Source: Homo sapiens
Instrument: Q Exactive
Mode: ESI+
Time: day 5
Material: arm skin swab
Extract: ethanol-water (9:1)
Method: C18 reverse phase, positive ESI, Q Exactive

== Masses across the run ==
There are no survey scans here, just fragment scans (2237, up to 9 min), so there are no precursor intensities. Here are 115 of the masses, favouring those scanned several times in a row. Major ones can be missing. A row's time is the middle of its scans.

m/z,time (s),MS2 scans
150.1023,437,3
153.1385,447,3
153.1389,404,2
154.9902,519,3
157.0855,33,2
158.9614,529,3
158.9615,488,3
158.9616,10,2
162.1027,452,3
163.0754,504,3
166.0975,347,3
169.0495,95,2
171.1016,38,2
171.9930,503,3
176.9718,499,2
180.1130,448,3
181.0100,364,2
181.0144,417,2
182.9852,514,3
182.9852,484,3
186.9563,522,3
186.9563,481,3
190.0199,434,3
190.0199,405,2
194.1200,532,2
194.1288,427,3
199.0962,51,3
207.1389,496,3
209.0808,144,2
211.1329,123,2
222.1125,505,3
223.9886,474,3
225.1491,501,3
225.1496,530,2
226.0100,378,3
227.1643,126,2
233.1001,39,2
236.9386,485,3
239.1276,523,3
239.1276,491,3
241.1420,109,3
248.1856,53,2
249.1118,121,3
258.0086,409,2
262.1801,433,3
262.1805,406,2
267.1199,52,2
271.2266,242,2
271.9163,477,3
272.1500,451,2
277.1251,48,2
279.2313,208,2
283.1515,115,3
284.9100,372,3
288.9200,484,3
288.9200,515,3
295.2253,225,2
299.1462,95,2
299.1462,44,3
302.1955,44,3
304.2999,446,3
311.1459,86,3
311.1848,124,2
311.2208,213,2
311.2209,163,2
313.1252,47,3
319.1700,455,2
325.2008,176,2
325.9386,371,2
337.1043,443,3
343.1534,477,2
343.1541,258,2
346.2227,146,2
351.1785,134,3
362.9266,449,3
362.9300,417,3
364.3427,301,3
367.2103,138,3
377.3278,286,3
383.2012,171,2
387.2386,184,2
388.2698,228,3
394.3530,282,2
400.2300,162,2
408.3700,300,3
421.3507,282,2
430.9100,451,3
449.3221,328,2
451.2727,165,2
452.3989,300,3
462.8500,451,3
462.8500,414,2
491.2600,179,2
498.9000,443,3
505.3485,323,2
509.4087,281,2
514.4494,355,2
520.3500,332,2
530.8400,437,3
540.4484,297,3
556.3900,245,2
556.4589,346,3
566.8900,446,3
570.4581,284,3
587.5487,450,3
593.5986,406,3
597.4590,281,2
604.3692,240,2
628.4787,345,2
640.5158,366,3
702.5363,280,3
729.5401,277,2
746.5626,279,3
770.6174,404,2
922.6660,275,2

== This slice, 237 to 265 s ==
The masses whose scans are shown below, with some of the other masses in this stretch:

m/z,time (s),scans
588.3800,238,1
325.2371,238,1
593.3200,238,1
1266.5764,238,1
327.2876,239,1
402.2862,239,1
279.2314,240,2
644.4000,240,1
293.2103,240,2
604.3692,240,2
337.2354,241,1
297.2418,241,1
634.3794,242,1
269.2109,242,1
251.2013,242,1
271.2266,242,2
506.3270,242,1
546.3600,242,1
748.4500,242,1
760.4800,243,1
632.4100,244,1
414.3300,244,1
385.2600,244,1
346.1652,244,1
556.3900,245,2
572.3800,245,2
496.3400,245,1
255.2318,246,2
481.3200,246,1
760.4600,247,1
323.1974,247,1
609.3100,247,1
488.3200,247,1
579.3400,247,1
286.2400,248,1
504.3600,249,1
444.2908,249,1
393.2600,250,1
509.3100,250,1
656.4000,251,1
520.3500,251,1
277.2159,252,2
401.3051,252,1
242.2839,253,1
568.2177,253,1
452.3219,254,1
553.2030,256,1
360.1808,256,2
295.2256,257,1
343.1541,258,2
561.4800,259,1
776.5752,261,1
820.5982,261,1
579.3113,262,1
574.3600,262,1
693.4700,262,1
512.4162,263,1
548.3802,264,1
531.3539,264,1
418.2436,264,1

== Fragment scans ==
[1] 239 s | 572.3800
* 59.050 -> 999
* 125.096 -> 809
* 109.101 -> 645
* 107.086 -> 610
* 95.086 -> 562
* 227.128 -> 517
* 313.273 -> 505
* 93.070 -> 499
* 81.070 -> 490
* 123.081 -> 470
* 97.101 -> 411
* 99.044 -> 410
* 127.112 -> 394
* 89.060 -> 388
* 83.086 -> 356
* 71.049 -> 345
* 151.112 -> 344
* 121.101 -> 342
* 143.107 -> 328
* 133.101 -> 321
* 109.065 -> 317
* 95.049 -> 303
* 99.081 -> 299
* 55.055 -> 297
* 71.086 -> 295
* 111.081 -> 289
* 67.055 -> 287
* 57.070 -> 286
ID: Ion C30H54NO9+, likely [M+NH4]+ of C30H50O9; structure open. This ion alone may not settle the call. Confidence 0.71.
Annotated peaks:
- m/z 55.055 C4H7+
- m/z 57.070 C4H9+
- m/z 59.050 C3H7O+
- m/z 67.055 C5H7+
- m/z 71.049 C4H7O+
- m/z 71.086 C5H11+
- m/z 81.070 C6H9+
- m/z 83.086 C6H11+
- m/z 89.060 C4H9O2+
- m/z 93.070 C7H9+
- m/z 95.049 C6H7O+
- m/z 95.086 C7H11+
- m/z 97.101 C7H13+
- m/z 99.044 C5H7O2+
- m/z 99.081 C6H11O+
- m/z 107.086 C8H11+
- m/z 109.065 C7H9O+
- m/z 109.101 C8H13+
- m/z 111.081 C7H11O+
- m/z 127.112 C8H15O+
- m/z 133.101 C10H13+
- m/z 143.107 C8H15O2+
- m/z 151.112 C10H15O+
- m/z 227.128 C12H19O4+
- m/z 313.273 C19H37O3+

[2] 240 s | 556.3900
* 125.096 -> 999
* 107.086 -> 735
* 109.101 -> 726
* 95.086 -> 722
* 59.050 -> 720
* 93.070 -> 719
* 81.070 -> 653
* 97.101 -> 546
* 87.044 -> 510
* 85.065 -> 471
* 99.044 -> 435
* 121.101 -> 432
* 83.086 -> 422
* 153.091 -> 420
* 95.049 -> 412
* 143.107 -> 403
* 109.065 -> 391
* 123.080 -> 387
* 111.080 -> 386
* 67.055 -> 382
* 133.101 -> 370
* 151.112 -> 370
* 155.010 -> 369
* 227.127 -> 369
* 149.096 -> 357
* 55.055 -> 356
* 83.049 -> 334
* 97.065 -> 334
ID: Low-mass fragments fit 133.101 C10H13+, 109.101 C8H13+, 107.086 C8H11+, 97.101 C7H13+, 95.086 C7H11+, 93.070 C7H9+, 87.044 C4H7O2+, 83.086 C6H11+, 81.070 C6H9+, 67.055 C5H7+, 59.050 C3H7O+, 55.055 C4H7+. Formula: undetermined. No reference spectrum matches.

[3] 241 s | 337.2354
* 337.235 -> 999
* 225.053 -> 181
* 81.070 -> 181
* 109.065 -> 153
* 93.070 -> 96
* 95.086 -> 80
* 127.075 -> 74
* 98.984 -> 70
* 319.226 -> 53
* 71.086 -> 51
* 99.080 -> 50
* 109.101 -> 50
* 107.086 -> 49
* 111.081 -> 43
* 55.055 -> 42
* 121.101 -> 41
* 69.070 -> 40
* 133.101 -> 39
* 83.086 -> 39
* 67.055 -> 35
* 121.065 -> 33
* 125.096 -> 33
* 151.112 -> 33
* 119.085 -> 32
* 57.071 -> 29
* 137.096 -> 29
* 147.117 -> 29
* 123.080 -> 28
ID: Ion formula probably C20H33O4+. This scan alone may not settle the call. Confidence 0.76.
Annotated peaks:
- m/z 55.055 C4H7+
- m/z 57.071 C4H9+
- m/z 67.055 C5H7+
- m/z 69.070 C5H9+
- m/z 71.086 C5H11+
- m/z 81.070 C6H9+
- m/z 83.086 C6H11+
- m/z 93.070 C7H9+
- m/z 95.086 C7H11+
- m/z 99.080 C6H11O+
- m/z 107.086 C8H11+
- m/z 109.065 C7H9O+
- m/z 109.101 C8H13+
- m/z 111.081 C7H11O+
- m/z 119.085 C9H11+
- m/z 121.065 C8H9O+
- m/z 127.075 C7H11O2+
- m/z 133.101 C10H13+
- m/z 137.096 C9H13O+
- m/z 147.117 C11H15+
- m/z 151.112 C10H15O+
- m/z 319.226 C20H31O3+
- m/z 337.235 precursor

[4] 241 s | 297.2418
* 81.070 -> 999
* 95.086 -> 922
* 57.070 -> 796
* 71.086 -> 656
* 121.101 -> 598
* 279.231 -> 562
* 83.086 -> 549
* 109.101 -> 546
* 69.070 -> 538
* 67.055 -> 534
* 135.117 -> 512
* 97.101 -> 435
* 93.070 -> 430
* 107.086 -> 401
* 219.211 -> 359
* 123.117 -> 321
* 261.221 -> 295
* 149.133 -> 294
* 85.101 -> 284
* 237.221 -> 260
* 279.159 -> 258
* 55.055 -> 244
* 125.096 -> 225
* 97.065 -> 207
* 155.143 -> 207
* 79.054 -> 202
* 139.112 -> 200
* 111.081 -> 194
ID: Composition C18H33O3+; not identified further. Confidence 1.00.
Annotated peaks:
- m/z 55.055 C4H7+
- m/z 57.070 C4H9+
- m/z 67.055 C5H7+
- m/z 69.070 C5H9+
- m/z 71.086 C5H11+
- m/z 79.054 C6H7+
- m/z 81.070 C6H9+
- m/z 83.086 C6H11+
- m/z 85.101 C6H13+
- m/z 93.070 C7H9+
- m/z 95.086 C7H11+
- m/z 97.065 C6H9O+
- m/z 97.101 C7H13+
- m/z 107.086 C8H11+
- m/z 109.101 C8H13+
- m/z 111.081 C7H11O+
- m/z 123.117 C9H15+
- m/z 135.117 C10H15+
- m/z 139.112 C9H15O+
- m/z 149.133 C11H17+
- m/z 155.143 C10H19O+
- m/z 219.211 C16H27+
- m/z 237.221 C16H29O+
- m/z 261.221 C18H29O+
- m/z 279.231 C18H31O2+

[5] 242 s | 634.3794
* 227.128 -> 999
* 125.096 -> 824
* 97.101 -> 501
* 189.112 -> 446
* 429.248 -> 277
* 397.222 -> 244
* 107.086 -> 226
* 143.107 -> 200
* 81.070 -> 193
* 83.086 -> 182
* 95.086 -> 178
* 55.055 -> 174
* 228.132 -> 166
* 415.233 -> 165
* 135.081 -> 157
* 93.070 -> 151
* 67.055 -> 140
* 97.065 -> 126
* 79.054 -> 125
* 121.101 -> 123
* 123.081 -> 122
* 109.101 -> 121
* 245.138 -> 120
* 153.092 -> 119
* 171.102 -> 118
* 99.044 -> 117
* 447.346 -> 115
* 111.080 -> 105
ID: Ion C31H56NO12+, likely [M+NH4]+ of C31H52O12; structure open. Confidence 0.96.
Annotated peaks:
- m/z 55.055 C4H7+
- m/z 67.055 C5H7+
- m/z 79.054 C6H7+
- m/z 81.070 C6H9+
- m/z 83.086 C6H11+
- m/z 93.070 C7H9+
- m/z 95.086 C7H11+
- m/z 97.065 C6H9O+
- m/z 97.101 C7H13+
- m/z 99.044 C5H7O2+
- m/z 107.086 C8H11+
- m/z 109.101 C8H13+
- m/z 111.080 C7H11O+
- m/z 135.081 C9H11O+
- m/z 143.107 C8H15O2+
- m/z 153.092 C9H13O2+
- m/z 171.102 C9H15O3+
- m/z 189.112 C9H17O4+
- m/z 227.128 C12H19O4+
- m/z 245.138 C12H21O5+
- m/z 397.222 C21H33O7+
- m/z 415.233 C21H35O8+
- m/z 429.248 C22H37O8+
- m/z 447.346 C28H47O4+

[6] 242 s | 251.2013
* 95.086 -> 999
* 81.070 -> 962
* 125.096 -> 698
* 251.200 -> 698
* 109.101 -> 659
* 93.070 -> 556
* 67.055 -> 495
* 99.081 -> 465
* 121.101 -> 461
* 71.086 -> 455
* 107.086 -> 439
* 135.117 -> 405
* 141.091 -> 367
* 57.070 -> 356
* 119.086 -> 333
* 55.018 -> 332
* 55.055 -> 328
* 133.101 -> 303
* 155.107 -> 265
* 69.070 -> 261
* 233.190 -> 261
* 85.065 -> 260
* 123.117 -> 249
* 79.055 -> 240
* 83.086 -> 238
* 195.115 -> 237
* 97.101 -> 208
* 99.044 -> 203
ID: Composition C16H27O2+; not identified further. Confidence 1.00.
Annotated peaks:
- m/z 55.018 C3H3O+
- m/z 55.055 C4H7+
- m/z 57.070 C4H9+
- m/z 67.055 C5H7+
- m/z 69.070 C5H9+
- m/z 71.086 C5H11+
- m/z 79.055 C6H7+
- m/z 81.070 C6H9+
- m/z 83.086 C6H11+
- m/z 85.065 C5H9O+
- m/z 93.070 C7H9+
- m/z 95.086 C7H11+
- m/z 97.101 C7H13+
- m/z 99.044 C5H7O2+
- m/z 99.081 C6H11O+
- m/z 107.086 C8H11+
- m/z 109.101 C8H13+
- m/z 119.086 C9H11+
- m/z 123.117 C9H15+
- m/z 133.101 C10H13+
- m/z 135.117 C10H15+
- m/z 141.091 C8H13O2+
- m/z 155.107 C9H15O2+
- m/z 233.190 C16H25O+
- m/z 251.200 precursor

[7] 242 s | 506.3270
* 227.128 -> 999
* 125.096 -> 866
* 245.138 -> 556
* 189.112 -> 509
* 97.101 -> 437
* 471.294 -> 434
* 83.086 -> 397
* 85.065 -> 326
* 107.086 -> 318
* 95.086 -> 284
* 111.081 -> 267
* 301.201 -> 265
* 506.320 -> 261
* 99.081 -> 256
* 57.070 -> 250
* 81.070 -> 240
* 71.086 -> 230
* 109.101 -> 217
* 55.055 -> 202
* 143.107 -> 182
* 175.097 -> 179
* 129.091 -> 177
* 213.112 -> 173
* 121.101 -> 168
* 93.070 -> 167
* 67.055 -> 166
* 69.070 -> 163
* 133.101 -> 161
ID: Ion C25H48NO9+, likely [M+NH4]+ of C25H44O9; structure open. Confidence 0.73.
Annotated peaks:
- m/z 55.055 C4H7+
- m/z 57.070 C4H9+
- m/z 67.055 C5H7+
- m/z 69.070 C5H9+
- m/z 71.086 C5H11+
- m/z 81.070 C6H9+
- m/z 83.086 C6H11+
- m/z 85.065 C5H9O+
- m/z 93.070 C7H9+
- m/z 95.086 C7H11+
- m/z 97.101 C7H13+
- m/z 99.081 C6H11O+
- m/z 107.086 C8H11+
- m/z 109.101 C8H13+
- m/z 111.081 C7H11O+
- m/z 129.091 C7H13O2+
- m/z 133.101 C10H13+
- m/z 143.107 C8H15O2+
- m/z 175.097 C8H15O4+
- m/z 189.112 C9H17O4+
- m/z 213.112 C11H17O4+
- m/z 227.128 C12H19O4+
- m/z 245.138 C12H21O5+
- m/z 301.201 C16H29O5+
- m/z 471.294 C25H43O8+

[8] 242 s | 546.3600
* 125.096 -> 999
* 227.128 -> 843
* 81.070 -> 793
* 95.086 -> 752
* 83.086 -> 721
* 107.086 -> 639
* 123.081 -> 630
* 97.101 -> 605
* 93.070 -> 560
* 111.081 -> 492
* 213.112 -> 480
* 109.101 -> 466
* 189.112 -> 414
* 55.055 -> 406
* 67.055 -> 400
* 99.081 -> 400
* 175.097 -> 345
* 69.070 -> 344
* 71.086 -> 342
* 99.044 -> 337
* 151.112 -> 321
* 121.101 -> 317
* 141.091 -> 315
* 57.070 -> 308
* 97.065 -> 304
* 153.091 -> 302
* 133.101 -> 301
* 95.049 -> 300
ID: Ion formula probably C28H53NO7P+. Confidence 0.80. Class: Glycerophospholipids. This scan alone may not settle the call.
Annotated peaks:
- m/z 55.055 C4H7+
- m/z 57.070 C4H9+
- m/z 67.055 C5H7+
- m/z 69.070 C5H9+
- m/z 71.086 C5H11+
- m/z 81.070 C6H9+
- m/z 83.086 C6H11+
- m/z 93.070 C7H9+
- m/z 95.049 C6H7O+
- m/z 95.086 C7H11+
- m/z 97.065 C6H9O+
- m/z 97.101 C7H13+
- m/z 99.044 C5H7O2+
- m/z 99.081 C6H11O+
- m/z 107.086 C8H11+
- m/z 109.101 C8H13+
- m/z 111.081 C7H11O+
- m/z 133.101 C10H13+
- m/z 141.091 C8H13O2+
- m/z 151.112 C10H15O+
- m/z 153.091 C9H13O2+
- m/z 175.097 C8H15O4+
- m/z 189.112 C9H17O4+
- m/z 213.112 C11H17O4+
- m/z 227.128 C12H19O4+

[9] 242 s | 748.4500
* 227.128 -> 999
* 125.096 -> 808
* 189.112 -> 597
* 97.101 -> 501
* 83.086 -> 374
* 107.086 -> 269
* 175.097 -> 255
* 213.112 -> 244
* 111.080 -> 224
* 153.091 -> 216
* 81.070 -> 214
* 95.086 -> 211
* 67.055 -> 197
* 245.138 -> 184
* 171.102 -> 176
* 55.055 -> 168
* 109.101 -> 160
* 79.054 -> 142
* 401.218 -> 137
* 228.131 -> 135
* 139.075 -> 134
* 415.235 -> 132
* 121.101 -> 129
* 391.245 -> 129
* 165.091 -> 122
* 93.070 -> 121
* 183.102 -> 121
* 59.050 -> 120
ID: Low-mass fragments fit 109.101 C8H13+, 107.086 C8H11+, 97.101 C7H13+, 95.086 C7H11+, 93.070 C7H9+, 83.086 C6H11+, 81.070 C6H9+, 79.054 C6H7+, 67.055 C5H7+, 59.050 C3H7O+, 55.055 C4H7+. Ranked ion formulas (unconfirmed): C37H66NO14+ 0.14. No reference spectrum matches.

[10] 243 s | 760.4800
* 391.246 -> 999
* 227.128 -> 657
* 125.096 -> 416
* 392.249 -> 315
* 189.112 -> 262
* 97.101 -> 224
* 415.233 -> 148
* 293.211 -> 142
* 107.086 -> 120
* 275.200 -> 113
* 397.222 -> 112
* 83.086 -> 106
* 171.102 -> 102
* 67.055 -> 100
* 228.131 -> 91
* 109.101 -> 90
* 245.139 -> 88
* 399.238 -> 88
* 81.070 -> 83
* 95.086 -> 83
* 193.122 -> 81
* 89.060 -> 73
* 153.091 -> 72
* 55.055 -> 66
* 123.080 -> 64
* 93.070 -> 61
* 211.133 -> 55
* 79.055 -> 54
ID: Ion C39H70NO13+, likely [M+NH4]+ of C39H66O13; structure open. This scan alone may not settle the call. Confidence 0.76.
Annotated peaks:
- m/z 55.055 C4H7+
- m/z 67.055 C5H7+
- m/z 79.055 C6H7+
- m/z 81.070 C6H9+
- m/z 83.086 C6H11+
- m/z 89.060 C4H9O2+
- m/z 93.070 C7H9+
- m/z 95.086 C7H11+
- m/z 97.101 C7H13+
- m/z 107.086 C8H11+
- m/z 109.101 C8H13+
- m/z 153.091 C9H13O2+
- m/z 171.102 C9H15O3+
- m/z 189.112 C9H17O4+
- m/z 193.122 C12H17O2+
- m/z 211.133 C12H19O3+
- m/z 227.128 C12H19O4+
- m/z 245.139 C12H21O5+
- m/z 275.200 C18H27O2+
- m/z 293.211 C18H29O3+
- m/z 391.246 C23H35O5+
- m/z 397.222 C21H33O7+
- m/z 399.238 C21H35O7+
- m/z 415.233 C21H35O8+

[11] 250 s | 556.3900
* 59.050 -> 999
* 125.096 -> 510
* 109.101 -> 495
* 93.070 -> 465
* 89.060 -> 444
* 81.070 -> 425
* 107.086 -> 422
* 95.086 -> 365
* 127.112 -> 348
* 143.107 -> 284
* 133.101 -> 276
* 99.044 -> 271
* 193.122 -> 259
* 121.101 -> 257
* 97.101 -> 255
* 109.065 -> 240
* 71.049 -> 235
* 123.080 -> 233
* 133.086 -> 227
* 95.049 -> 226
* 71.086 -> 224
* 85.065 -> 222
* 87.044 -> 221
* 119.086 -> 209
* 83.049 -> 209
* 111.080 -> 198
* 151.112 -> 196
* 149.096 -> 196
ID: Low-mass fragments fit 133.101 C10H13+, 119.086 C9H11+, 109.101 C8H13+, 107.086 C8H11+, 97.101 C7H13+, 95.086 C7H11+, 93.070 C7H9+, 89.060 C4H9O2+, 87.044 C4H7O2+, 81.070 C6H9+, 71.086 C5H11+, 59.050 C3H7O+. Often a marker: 89.060 (polyethylene glycol unit); isomers are possible. Formula: undetermined. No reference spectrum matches.

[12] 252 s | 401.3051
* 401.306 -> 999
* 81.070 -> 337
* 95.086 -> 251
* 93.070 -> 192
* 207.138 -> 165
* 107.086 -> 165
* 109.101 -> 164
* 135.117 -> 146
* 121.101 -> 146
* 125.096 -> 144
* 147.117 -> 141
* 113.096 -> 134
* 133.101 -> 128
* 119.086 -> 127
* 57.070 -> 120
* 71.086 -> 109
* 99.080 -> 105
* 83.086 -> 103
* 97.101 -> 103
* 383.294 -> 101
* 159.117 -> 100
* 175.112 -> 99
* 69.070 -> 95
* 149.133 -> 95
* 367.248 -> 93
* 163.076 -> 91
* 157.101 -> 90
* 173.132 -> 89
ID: Composition C26H41O3+; not identified further. This scan alone may not settle the call. Confidence 0.97.
Annotated peaks:
- m/z 57.070 C4H9+
- m/z 69.070 C5H9+
- m/z 71.086 C5H11+
- m/z 81.070 C6H9+
- m/z 83.086 C6H11+
- m/z 93.070 C7H9+
- m/z 95.086 C7H11+
- m/z 97.101 C7H13+
- m/z 99.080 C6H11O+
- m/z 107.086 C8H11+
- m/z 109.101 C8H13+
- m/z 113.096 C7H13O+
- m/z 119.086 C9H11+
- m/z 133.101 C10H13+
- m/z 135.117 C10H15+
- m/z 147.117 C11H15+
- m/z 149.133 C11H17+
- m/z 157.101 C12H13+
- m/z 159.117 C12H15+
- m/z 163.076 C10H11O2+
- m/z 173.132 C13H17+
- m/z 175.112 C12H15O+
- m/z 207.138 C13H19O2+
- m/z 383.294 C26H39O2+
- m/z 401.306 precursor

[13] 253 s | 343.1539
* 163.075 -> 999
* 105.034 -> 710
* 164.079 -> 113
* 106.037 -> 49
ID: Tentatively Di(propylene glycol) dibenzoate, CC(COCC(C)OC(=O)c1ccccc1)OC(=O)c1ccccc1 (C20H22O5, [M+H]+). Confidence 0.61.
Annotated peaks:
- m/z 105.034 C7H5O+
- m/z 163.075 C10H11O2+
Chance of each structure for C20H22O5 [M+H]+:
- Di(propylene glycol) dibenzoate, CC(COCC(C)OC(=O)c1ccccc1)OC(=O)c1ccccc1, p=0.61
- 2-(2-benzoyloxypropoxy)propyl benzoate, CC(COC(=O)c1ccccc1)OCC(C)OC(=O)c1ccccc1, p=0.11
- 3-(3-benzoyloxypropoxy)propyl benzoate, O=C(OCCCOCCCOC(=O)c1ccccc1)c1ccccc1, p=0.10
- 2-(1-benzoyloxypropan-2-yloxy)propyl benzoate, CC(COC(=O)c1ccccc1)OC(C)COC(=O)c1ccccc1, p=0.09
- something else, p=0.09

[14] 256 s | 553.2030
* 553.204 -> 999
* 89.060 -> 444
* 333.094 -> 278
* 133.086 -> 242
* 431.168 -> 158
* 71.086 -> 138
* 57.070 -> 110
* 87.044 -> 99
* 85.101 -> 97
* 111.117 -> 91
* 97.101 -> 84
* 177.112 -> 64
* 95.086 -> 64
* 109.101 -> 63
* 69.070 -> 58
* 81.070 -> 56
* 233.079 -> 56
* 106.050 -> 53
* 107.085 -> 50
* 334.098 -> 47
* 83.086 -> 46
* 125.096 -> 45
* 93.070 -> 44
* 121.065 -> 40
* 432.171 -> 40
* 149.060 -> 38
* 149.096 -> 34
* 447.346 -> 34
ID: Ion formula probably C28H34NaO10+. This scan alone may not settle the call. Confidence 0.64.
Annotated peaks:
- m/z 57.070 C4H9+
- m/z 69.070 C5H9+
- m/z 71.086 C5H11+
- m/z 81.070 C6H9+
- m/z 83.086 C6H11+
- m/z 85.101 C6H13+
- m/z 87.044 C4H7O2+
- m/z 89.060 C4H9O2+
- m/z 93.070 C7H9+
- m/z 95.086 C7H11+
- m/z 97.101 C7H13+
- m/z 107.085 C8H11+
- m/z 109.101 C8H13+
- m/z 111.117 C8H15+
- m/z 121.065 C8H9O+
- m/z 133.086 C6H13O3+
- m/z 149.060 C9H9O2+
- m/z 149.096 C10H13O+
- m/z 177.112 C8H17O4+
- m/z 233.079 C11H14NaO4+
- m/z 333.094 C15H18NaO7+
- m/z 553.204 precursor

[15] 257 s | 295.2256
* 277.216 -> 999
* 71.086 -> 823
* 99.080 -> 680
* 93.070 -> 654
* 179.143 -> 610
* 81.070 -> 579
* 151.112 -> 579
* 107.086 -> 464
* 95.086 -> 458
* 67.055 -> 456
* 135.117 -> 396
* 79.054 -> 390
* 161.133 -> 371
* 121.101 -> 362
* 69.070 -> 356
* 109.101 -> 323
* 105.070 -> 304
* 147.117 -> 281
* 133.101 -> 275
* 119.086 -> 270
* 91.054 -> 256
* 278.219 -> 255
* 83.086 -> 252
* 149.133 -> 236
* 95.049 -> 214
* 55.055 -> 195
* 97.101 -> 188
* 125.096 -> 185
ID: A weak lead: FA 18:3;O, C18H30O3, [M+H]+. Confidence 0.55.
Annotated peaks:
- m/z 55.055 C4H7+
- m/z 67.055 C5H7+
- m/z 69.070 C5H9+
- m/z 71.086 C5H11+
- m/z 79.054 C6H7+
- m/z 81.070 C6H9+
- m/z 83.086 C6H11+
- m/z 91.054 C7H7+
- m/z 93.070 C7H9+
- m/z 95.049 C6H7O+
- m/z 95.086 C7H11+
- m/z 97.101 C7H13+
- m/z 99.080 C6H11O+
- m/z 105.070 C8H9+
- m/z 107.086 C8H11+
- m/z 109.101 C8H13+
- m/z 119.086 C9H11+
- m/z 133.101 C10H13+
- m/z 135.117 C10H15+
- m/z 147.117 C11H15+
- m/z 149.133 C11H17+
- m/z 151.112 C10H15O+
- m/z 161.133 C12H17+
- m/z 179.143 C12H19O+
- m/z 277.216 C18H29O2+

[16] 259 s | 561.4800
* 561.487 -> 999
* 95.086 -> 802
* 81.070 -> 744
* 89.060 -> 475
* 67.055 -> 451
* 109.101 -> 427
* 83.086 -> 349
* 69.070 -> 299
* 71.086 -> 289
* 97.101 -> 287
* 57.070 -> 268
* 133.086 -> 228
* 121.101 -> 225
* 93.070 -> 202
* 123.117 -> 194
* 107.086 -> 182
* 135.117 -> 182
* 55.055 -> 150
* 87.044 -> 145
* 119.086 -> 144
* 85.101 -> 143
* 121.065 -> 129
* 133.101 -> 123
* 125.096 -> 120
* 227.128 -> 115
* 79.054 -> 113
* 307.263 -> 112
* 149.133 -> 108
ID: Low-mass fragments fit 149.133 C11H17+, 135.117 C10H15+, 133.101 C10H13+, 123.117 C9H15+, 119.086 C9H11+, 109.101 C8H13+, 107.086 C8H11+, 97.101 C7H13+, 95.086 C7H11+, 93.070 C7H9+, 89.060 C4H9O2+, 87.044 C4H7O2+, 85.101 C6H13+, 83.086 C6H11+, 81.070 C6H9+, 79.054 C6H7+, 71.086 C5H11+, 69.070 C5H9+, 67.055 C5H7+, 57.070 C4H9+, 55.055 C4H7+. Often a marker: 89.060 (polyethylene glycol unit); isomers are possible. Formula: undetermined. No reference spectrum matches.

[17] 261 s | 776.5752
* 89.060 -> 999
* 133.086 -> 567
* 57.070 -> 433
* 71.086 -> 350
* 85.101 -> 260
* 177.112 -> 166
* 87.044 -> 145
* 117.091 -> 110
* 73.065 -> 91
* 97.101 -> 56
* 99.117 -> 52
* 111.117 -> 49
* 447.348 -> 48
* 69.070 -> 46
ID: Ion C38H82NO14+, likely [M+NH4]+ of C38H78O14; structure open. Confidence 0.85. Class: Organooxygen compounds.
Annotated peaks:
- m/z 57.070 C4H9+
- m/z 69.070 C5H9+
- m/z 71.086 C5H11+
- m/z 73.065 C4H9O+
- m/z 85.101 C6H13+
- m/z 87.044 C4H7O2+
- m/z 89.060 C4H9O2+
- m/z 97.101 C7H13+
- m/z 99.117 C7H15+
- m/z 111.117 C8H15+
- m/z 117.091 C6H13O2+
- m/z 133.086 C6H13O3+
- m/z 177.112 C8H17O4+

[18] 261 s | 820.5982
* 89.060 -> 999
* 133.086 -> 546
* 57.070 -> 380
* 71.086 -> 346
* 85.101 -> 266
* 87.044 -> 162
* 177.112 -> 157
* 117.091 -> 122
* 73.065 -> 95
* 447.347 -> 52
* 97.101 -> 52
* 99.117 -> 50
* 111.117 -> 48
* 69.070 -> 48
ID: Ion C40H86NO15+, likely [M+NH4]+ of C40H82O15; structure open. Confidence 0.88.
Annotated peaks:
- m/z 57.070 C4H9+
- m/z 69.070 C5H9+
- m/z 71.086 C5H11+
- m/z 73.065 C4H9O+
- m/z 85.101 C6H13+
- m/z 87.044 C4H7O2+
- m/z 89.060 C4H9O2+
- m/z 97.101 C7H13+
- m/z 99.117 C7H15+
- m/z 111.117 C8H15+
- m/z 117.091 C6H13O2+
- m/z 133.086 C6H13O3+
- m/z 177.112 C8H17O4+
- m/z 447.347 C28H47O4+
Chance of each structure for C40H82O15 [M+NH4]+:
- CCCCCCCCCCCCOCCOCCOCCOCCOCCOCCOCCOCCOCCOCCOCCOCCOCCOCCO, p=0.42
- something else, p=0.58

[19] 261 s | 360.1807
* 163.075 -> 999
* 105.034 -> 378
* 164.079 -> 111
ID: Tentatively Di(propylene glycol) dibenzoate, CC(COCC(C)OC(=O)c1ccccc1)OC(=O)c1ccccc1 (C20H22O5, [M+NH4]+). Confidence 0.63. Class: Benzene and substituted derivatives.
Annotated peaks:
- m/z 105.034 C7H5O+
- m/z 163.075 C10H11O2+
Chance of each structure for C20H22O5 [M+NH4]+:
- Di(propylene glycol) dibenzoate, CC(COCC(C)OC(=O)c1ccccc1)OC(=O)c1ccccc1, p=0.63
- 2-(2-benzoyloxypropoxy)propyl benzoate, CC(COC(=O)c1ccccc1)OCC(C)OC(=O)c1ccccc1, p=0.14
- 2-(1-benzoyloxypropan-2-yloxy)propyl benzoate, CC(COC(=O)c1ccccc1)OC(C)COC(=O)c1ccccc1, p=0.06
- 3-(3-benzoyloxypropoxy)propyl benzoate, O=C(OCCCOCCCOC(=O)c1ccccc1)c1ccccc1, p=0.04
- something else, p=0.13

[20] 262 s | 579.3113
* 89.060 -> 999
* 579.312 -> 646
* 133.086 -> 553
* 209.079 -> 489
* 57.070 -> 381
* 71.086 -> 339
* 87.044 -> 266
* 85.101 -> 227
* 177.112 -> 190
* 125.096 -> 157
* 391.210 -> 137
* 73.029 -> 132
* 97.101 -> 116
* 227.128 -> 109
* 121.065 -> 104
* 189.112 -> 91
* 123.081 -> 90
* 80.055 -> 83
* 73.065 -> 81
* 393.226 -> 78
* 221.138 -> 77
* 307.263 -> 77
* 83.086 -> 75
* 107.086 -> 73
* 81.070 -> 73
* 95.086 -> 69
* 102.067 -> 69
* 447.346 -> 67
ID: Ion formula probably C29H48NaO10+.
Annotated peaks:
- m/z 57.070 C4H9+
- m/z 71.086 C5H11+
- m/z 73.029 C3H5O2+
- m/z 73.065 C4H9O+
- m/z 81.070 C6H9+
- m/z 83.086 C6H11+
- m/z 85.101 C6H13+
- m/z 87.044 C4H7O2+
- m/z 89.060 C4H9O2+
- m/z 95.086 C7H11+
- m/z 97.101 C7H13+
- m/z 107.086 C8H11+
- m/z 121.065 C8H9O+
- m/z 133.086 C6H13O3+
- m/z 177.112 C8H17O4+
- m/z 189.112 C9H17O4+
- m/z 209.079 C9H14NaO4+
- m/z 221.138 C10H21O5+
- m/z 227.128 C12H19O4+
- m/z 579.312 precursor

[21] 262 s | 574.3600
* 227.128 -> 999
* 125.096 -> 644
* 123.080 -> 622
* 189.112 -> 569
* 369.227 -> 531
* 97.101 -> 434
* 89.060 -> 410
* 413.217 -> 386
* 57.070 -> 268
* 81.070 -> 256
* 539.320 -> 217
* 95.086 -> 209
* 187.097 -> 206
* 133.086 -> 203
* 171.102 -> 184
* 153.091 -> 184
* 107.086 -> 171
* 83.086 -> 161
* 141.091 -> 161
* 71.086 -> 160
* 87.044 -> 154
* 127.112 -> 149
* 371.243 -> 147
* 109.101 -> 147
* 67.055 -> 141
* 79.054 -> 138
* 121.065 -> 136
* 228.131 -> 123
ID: Ion formula probably C29H52NO10+.
Annotated peaks:
- m/z 57.070 C4H9+
- m/z 67.055 C5H7+
- m/z 71.086 C5H11+
- m/z 79.054 C6H7+
- m/z 81.070 C6H9+
- m/z 83.086 C6H11+
- m/z 87.044 C4H7O2+
- m/z 89.060 C4H9O2+
- m/z 95.086 C7H11+
- m/z 97.101 C7H13+
- m/z 107.086 C8H11+
- m/z 109.101 C8H13+
- m/z 121.065 C8H9O+
- m/z 127.112 C8H15O+
- m/z 133.086 C6H13O3+
- m/z 141.091 C8H13O2+
- m/z 153.091 C9H13O2+
- m/z 171.102 C9H15O3+
- m/z 187.097 C9H15O4+
- m/z 189.112 C9H17O4+
- m/z 227.128 C12H19O4+
- m/z 369.227 C20H33O6+
- m/z 371.243 C20H35O6+
- m/z 413.217 C21H33O8+
- m/z 539.320 C29H47O9+

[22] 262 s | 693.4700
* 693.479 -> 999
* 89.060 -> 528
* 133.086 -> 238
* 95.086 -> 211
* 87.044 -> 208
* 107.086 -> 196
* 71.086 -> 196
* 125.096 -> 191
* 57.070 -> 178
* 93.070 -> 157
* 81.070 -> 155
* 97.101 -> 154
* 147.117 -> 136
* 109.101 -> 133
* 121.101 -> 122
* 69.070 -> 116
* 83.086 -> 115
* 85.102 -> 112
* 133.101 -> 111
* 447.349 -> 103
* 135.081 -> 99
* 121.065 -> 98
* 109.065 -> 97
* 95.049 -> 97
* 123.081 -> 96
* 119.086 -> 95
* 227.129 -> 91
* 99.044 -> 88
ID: Ion C34H70NaO12+, likely [M+Na]+ of C34H70O12; structure open. This ion alone may not settle the call. Confidence 0.72.
Annotated peaks:
- m/z 57.070 C4H9+
- m/z 69.070 C5H9+
- m/z 71.086 C5H11+
- m/z 81.070 C6H9+
- m/z 83.086 C6H11+
- m/z 85.102 C6H13+
- m/z 87.044 C4H7O2+
- m/z 89.060 C4H9O2+
- m/z 93.070 C7H9+
- m/z 95.049 C6H7O+
- m/z 95.086 C7H11+
- m/z 97.101 C7H13+
- m/z 99.044 C5H7O2+
- m/z 107.086 C8H11+
- m/z 109.065 C7H9O+
- m/z 109.101 C8H13+
- m/z 119.086 C9H11+
- m/z 121.065 C8H9O+
- m/z 133.086 C6H13O3+
- m/z 133.101 C10H13+
- m/z 135.081 C9H11O+
- m/z 147.117 C11H15+
- m/z 227.129 C12H19O4+
- m/z 693.479 precursor

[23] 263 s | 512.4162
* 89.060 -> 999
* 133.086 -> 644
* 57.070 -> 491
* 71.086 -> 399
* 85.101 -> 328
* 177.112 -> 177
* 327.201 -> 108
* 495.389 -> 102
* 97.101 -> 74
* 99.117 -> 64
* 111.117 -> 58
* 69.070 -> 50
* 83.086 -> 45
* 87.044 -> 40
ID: Tentatively Dodecylheptaglycol, CCCCCCCCCCCCOCCOCCOCCOCCOCCOCCOCCO or a related isomer (C26H54O8, [M+NH4]+). Confidence 0.54.
Annotated peaks:
- m/z 57.070 C4H9+
- m/z 69.070 C5H9+
- m/z 71.086 C5H11+
- m/z 83.086 C6H11+
- m/z 85.101 C6H13+
- m/z 87.044 C4H7O2+
- m/z 89.060 C4H9O2+
- m/z 97.101 C7H13+
- m/z 99.117 C7H15+
- m/z 111.117 C8H15+
- m/z 133.086 C6H13O3+
- m/z 177.112 C8H17O4+
- m/z 327.201 C14H31O8+
- m/z 495.389 C26H55O8+

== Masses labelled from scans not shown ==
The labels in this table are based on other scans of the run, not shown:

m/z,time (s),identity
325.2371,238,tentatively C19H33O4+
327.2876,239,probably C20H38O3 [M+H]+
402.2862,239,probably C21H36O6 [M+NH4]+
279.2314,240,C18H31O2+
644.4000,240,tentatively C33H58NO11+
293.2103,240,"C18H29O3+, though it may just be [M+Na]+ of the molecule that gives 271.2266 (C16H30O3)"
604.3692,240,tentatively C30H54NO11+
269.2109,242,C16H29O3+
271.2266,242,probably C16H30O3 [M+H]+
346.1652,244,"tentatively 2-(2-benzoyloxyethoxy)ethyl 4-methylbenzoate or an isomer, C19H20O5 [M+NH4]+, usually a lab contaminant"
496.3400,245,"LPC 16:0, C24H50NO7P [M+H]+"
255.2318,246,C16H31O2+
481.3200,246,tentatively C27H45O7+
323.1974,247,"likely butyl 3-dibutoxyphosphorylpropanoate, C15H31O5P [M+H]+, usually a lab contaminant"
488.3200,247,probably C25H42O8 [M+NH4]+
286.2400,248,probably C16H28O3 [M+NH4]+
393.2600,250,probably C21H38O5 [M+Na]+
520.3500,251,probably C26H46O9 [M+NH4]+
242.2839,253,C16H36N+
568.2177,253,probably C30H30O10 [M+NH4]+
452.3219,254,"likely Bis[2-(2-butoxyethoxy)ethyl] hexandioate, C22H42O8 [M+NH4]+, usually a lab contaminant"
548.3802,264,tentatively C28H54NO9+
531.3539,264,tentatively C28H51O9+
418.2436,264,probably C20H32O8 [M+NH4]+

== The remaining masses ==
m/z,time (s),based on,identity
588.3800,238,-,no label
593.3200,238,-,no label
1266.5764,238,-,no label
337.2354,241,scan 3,tentatively C20H33O4+
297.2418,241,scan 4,C18H33O3+
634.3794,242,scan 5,probably C31H52O12 [M+NH4]+
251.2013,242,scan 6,C16H27O2+
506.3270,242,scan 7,probably C25H44O9 [M+NH4]+
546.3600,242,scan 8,tentatively C28H53NO7P+
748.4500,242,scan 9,no label
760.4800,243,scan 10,probably C39H66O13 [M+NH4]+
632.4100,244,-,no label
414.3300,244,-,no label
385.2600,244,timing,probably [M+H]+ of the molecule that gives 402.2862 (C21H36O6)
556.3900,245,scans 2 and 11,no label
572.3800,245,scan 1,probably C30H50O9 [M+NH4]+
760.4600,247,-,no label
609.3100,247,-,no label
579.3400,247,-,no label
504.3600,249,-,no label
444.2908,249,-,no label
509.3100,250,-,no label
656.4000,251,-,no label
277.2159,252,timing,probably [M+H-H2O]+ of the molecule that gives 295.2256 (tentatively FA 18:3;O)
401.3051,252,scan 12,probably C26H41O3+
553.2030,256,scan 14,tentatively C28H34NaO10+
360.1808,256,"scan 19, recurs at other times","tentatively Di(propylene glycol) dibenzoate, C20H22O5 [M+NH4]+, usually a lab contaminant (perhaps background, or a peak's tail)"
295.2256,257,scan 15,"tentatively FA 18:3;O, C18H30O3 [M+H]+"
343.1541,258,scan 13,"tentatively Di(propylene glycol) dibenzoate, C20H22O5 [M+H]+, usually a lab contaminant"
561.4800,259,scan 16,no label
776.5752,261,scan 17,"probably C38H78O14 [M+NH4]+, in a PEG-type series, so probably a contaminant"
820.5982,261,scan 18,"probably C40H82O15 [M+NH4]+, in a PEG-type series, so probably a contaminant"
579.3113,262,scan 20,tentatively C29H48NaO10+
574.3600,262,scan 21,tentatively C29H52NO10+
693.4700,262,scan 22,probably C34H70O12 [M+Na]+
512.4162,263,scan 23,"tentatively Dodecylheptaglycol or an isomer, C26H54O8 [M+NH4]+, usually a lab contaminant"

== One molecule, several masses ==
- At 239 s, 2 masses probably come from one molecule, C21H36O6: 402.2862 [M+NH4]+ and 385.2600 [M+H]+.
- At 257 s, 2 masses probably come from one molecule, tentatively FA 18:3;O (C18H30O3): 295.2256 [M+H]+ and 277.2159 [M+H-H2O]+.